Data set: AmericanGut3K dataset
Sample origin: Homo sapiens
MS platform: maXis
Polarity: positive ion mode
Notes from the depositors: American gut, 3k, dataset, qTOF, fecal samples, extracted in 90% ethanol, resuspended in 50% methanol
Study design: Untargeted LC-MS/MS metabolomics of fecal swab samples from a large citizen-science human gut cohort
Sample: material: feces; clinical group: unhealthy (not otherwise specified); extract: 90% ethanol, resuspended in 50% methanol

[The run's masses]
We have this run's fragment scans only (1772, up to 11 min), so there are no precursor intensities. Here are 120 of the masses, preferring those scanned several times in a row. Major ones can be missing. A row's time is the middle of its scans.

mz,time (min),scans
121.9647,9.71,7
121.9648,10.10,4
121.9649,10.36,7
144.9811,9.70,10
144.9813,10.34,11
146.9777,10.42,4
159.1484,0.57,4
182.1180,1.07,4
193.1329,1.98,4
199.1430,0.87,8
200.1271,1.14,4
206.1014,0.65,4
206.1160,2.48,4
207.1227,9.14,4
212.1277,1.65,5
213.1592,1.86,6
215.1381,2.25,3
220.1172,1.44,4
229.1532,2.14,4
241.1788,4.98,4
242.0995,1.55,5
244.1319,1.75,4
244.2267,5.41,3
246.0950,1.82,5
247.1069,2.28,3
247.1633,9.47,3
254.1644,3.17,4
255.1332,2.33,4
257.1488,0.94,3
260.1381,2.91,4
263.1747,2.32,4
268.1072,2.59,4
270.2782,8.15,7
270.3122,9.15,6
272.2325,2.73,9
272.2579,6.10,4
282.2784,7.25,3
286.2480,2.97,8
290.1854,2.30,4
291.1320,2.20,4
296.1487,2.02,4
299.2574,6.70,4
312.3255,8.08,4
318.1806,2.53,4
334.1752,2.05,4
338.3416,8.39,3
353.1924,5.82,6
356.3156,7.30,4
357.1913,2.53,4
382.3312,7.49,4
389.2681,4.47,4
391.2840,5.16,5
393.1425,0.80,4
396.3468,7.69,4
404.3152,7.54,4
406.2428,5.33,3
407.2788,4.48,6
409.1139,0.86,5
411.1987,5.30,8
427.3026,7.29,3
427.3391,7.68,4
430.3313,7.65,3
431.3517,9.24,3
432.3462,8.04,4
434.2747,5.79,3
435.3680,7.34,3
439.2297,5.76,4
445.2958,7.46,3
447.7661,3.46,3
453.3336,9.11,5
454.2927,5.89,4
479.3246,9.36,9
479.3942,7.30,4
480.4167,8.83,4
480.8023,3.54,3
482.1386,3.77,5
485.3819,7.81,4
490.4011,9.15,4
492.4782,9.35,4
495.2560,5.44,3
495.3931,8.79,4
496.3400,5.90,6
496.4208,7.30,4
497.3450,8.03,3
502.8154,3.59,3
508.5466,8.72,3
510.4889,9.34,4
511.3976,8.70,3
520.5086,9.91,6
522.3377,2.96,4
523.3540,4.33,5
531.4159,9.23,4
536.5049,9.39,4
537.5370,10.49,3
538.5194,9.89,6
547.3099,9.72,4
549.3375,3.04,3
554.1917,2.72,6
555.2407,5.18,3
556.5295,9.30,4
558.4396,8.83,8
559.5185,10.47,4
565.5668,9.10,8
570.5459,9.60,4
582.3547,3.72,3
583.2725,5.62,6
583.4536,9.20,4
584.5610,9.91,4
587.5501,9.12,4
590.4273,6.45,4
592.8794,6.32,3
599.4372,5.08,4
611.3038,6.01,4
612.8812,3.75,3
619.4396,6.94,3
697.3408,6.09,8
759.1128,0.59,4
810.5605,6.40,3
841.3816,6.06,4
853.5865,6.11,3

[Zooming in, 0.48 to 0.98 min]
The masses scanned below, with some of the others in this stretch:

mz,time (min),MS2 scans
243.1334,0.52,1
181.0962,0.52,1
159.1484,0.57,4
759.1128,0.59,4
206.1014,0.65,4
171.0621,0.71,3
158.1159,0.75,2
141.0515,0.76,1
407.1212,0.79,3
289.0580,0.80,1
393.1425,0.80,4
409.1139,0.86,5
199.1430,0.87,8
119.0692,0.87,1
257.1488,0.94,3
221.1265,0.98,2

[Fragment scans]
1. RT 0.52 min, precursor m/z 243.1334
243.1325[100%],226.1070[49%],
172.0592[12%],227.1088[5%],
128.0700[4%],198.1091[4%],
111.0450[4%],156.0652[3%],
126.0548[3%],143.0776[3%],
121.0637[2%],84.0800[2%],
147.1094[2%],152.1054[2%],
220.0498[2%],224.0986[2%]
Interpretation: Composition C11H19N2O4+; not identified further. (p = 0.92).
Fragment ions:
- 84.0800 C5H10N+
- 121.0637 C8H9O+
- 126.0548 C6H8NO2+
- 128.0700 C6H10NO2+
- 152.1054 C9H14NO+ (loss of C2H5NO3)
- 156.0652 C7H10NO3+ (loss of C4H9NO)
- 172.0592 C7H10NO4+ (loss of C4H9N)
- 226.1070 C11H16NO4+ (loss of NH3)
- 243.1325 C11H19N2O4+ precursor

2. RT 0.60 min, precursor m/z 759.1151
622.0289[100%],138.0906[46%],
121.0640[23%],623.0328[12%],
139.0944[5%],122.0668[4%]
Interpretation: Low-mass fragments fit 138.0906 C8H12NO+, 121.0640 C8H9O+. No confident formula. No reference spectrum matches.

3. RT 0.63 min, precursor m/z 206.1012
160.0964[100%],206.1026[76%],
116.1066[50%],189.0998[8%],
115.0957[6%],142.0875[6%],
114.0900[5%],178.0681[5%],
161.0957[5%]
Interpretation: Ranked ion formulas (unconfirmed): C8H16NO5+, score 0.91. The first would be C8H15NO5 as [M+H]+. If C8H16NO5+: assigned ions: 160.0964 C7H14NO3+, 116.1066 C6H14NO+, 114.0900 C6H12NO+. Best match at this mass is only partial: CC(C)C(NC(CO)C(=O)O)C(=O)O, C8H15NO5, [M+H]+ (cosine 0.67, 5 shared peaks).

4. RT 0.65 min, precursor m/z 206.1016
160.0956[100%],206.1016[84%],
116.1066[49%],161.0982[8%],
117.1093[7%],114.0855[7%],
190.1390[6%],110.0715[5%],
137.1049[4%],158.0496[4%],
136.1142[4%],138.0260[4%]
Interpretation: Precursor loses CH2O2 to 160.0956. Ranked ion formulas (unconfirmed): C8H16NO5+, score 0.85. The first would be C8H15NO5 as [M+H]+. If C8H16NO5+: fragment formulas: 160.0956 C7H14NO3+, 116.1066 C6H14NO+. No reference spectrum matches.

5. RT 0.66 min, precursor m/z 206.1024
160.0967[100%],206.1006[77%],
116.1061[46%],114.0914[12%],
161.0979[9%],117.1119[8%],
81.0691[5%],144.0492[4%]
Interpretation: Precursor loses CH2O2 to 160.0967. Low-mass fragments fit 114.0914 C6H12NO+. No confident formula. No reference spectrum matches.

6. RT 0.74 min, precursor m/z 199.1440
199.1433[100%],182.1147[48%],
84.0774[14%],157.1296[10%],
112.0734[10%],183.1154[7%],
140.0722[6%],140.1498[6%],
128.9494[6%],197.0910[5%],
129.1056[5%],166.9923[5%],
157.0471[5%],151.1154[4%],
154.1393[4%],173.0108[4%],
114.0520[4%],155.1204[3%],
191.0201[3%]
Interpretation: Ion formula probably C10H19N2O2+. This scan alone may not settle the call.

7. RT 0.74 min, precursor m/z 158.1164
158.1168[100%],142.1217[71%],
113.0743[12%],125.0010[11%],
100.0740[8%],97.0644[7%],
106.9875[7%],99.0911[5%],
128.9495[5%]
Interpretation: Ion formula probably C8H16NO2+. This scan alone may not settle the call.

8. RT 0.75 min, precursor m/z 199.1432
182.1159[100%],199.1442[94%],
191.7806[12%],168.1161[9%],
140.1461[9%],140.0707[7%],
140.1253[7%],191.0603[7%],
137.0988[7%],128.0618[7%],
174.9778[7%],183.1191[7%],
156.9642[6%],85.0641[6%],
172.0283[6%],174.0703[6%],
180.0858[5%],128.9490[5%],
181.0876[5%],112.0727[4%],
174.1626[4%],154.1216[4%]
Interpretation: Ion formula probably C10H19N2O2+. (p = 0.72).
Fragment ions:
- 85.0641 C5H9O+
- 154.1216 C9H16NO+ (loss of CH3NO)
- 182.1159 C10H16NO2+ (loss of NH3)
- 199.1442 C10H19N2O2+ precursor

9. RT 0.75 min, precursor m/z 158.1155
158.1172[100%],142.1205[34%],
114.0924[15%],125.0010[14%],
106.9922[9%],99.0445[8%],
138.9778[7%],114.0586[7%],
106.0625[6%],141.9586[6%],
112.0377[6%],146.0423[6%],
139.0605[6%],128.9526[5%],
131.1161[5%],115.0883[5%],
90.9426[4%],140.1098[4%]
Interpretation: No confident formula. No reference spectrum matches.

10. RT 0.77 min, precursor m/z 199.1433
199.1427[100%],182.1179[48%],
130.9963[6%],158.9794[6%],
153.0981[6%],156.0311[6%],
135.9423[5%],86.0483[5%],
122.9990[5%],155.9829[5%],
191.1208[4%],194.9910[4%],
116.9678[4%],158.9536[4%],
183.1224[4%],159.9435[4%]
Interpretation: Ion formula probably C10H19N2O2+. This scan alone may not settle the call.

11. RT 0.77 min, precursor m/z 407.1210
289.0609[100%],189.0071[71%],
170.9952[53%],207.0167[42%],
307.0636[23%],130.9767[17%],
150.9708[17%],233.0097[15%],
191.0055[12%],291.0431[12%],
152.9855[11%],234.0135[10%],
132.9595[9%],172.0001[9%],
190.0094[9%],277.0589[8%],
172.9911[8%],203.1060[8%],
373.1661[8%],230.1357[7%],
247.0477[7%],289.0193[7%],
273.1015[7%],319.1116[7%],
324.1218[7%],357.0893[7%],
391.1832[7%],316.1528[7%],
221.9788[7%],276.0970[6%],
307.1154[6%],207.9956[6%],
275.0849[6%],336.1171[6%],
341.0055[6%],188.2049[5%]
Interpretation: Ion formula probably C20H18F3N2O4+. (p = 0.61).
Fragment ions:
- 130.9767 C4FO4+
- 191.0055 C6H2F3N2O2+
- 276.0970 C16H13F3N+
- 277.0589 C13H10FN2O4+
- 289.0609 C14H10FN2O4+
- 291.0431 C15H9F2O4+
- 307.0636 C15H11F2NO4+•
- 324.1218 C19H18NO4+ (loss of CF3N)
- 336.1171 C18H17F3NO2+ (loss of C2HNO2)
- 357.0893 C20H15F2O4+ (loss of H3FN2)

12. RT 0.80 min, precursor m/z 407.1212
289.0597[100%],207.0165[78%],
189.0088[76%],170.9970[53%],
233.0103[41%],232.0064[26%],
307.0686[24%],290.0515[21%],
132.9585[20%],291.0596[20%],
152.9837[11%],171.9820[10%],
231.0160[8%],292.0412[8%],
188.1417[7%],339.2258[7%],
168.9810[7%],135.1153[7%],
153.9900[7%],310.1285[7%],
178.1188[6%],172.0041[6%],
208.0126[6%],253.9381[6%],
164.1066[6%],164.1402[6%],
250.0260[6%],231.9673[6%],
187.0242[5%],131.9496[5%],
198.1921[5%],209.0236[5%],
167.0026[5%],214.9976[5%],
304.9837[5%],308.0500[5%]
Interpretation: Ion formula probably C20H18F3N2O4+. (p = 0.68).
Fragment ions:
- 135.1153 C10H15+
- 289.0597 C14H10FN2O4+

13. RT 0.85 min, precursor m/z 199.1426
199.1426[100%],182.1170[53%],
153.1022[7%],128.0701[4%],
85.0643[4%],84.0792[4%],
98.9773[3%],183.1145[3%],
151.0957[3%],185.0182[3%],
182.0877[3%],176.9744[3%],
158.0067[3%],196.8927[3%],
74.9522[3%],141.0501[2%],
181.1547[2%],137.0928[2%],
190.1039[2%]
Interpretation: Ion formula probably C10H19N2O2+. This scan alone may not settle the call. (p = 0.85).
Fragment ions:
- 85.0643 C5H9O+
- 128.0701 C6H10NO2+ (loss of C4H9N)
- 182.1170 C10H16NO2+ (loss of NH3)
- 199.1426 C10H19N2O2+ precursor

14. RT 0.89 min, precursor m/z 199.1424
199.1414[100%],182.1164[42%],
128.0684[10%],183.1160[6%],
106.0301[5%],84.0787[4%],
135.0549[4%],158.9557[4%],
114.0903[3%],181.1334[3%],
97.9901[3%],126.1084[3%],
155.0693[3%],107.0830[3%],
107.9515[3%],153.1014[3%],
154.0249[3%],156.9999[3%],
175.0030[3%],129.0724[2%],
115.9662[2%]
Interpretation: Low-mass fragments fit 153.1014 C8H13N2O+. No confident formula. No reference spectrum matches.

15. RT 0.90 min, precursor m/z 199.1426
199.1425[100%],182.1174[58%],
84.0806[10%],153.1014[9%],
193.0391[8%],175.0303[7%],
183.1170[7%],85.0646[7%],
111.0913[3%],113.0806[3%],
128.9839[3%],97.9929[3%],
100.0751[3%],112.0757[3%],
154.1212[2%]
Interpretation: Ion formula probably C10H19N2O2+. This scan alone may not settle the call.

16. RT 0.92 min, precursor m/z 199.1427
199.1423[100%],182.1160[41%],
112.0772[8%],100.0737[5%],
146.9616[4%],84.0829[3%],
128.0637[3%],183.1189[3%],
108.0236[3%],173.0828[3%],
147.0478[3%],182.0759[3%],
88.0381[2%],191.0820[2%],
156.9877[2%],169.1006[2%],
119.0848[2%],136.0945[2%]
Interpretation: Ion formula probably C10H19N2O2+. This scan alone may not settle the call. (p = 0.85).
Fragment ions:
- 88.0381 C3H6NO2+
- 119.0848 C9H11+
- 182.1160 C10H16NO2+ (loss of NH3)
- 199.1423 C10H19N2O2+ precursor

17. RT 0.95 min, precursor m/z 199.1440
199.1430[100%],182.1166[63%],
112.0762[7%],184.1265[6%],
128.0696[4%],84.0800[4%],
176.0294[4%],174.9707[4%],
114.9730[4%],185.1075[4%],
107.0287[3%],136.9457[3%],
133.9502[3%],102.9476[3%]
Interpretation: C10H19N2O2+; most likely C10H18N2O2 as [M+H]+. No structure assigned. (p = 0.70).
Fragment ions:
- 84.0800 C5H10N+
- 128.0696 C6H10NO2+ (loss of C4H9N)
- 182.1166 C10H16NO2+ (loss of NH3)
- 199.1430 C10H19N2O2+ precursor

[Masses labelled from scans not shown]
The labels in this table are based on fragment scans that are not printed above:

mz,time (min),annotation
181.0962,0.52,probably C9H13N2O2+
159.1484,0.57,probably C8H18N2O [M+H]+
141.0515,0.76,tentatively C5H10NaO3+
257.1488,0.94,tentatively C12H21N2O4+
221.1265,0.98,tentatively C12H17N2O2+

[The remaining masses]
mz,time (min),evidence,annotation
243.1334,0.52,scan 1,C11H19N2O4+
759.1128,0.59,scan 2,unlabelled
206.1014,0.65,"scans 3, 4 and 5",unlabelled
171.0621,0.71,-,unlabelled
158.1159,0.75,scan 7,tentatively C8H16NO2+
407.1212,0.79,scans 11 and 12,tentatively C20H18F3N2O4+
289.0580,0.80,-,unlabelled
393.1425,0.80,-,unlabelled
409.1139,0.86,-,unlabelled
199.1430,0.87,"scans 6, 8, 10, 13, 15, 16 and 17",probably C10H18N2O2 [M+H]+
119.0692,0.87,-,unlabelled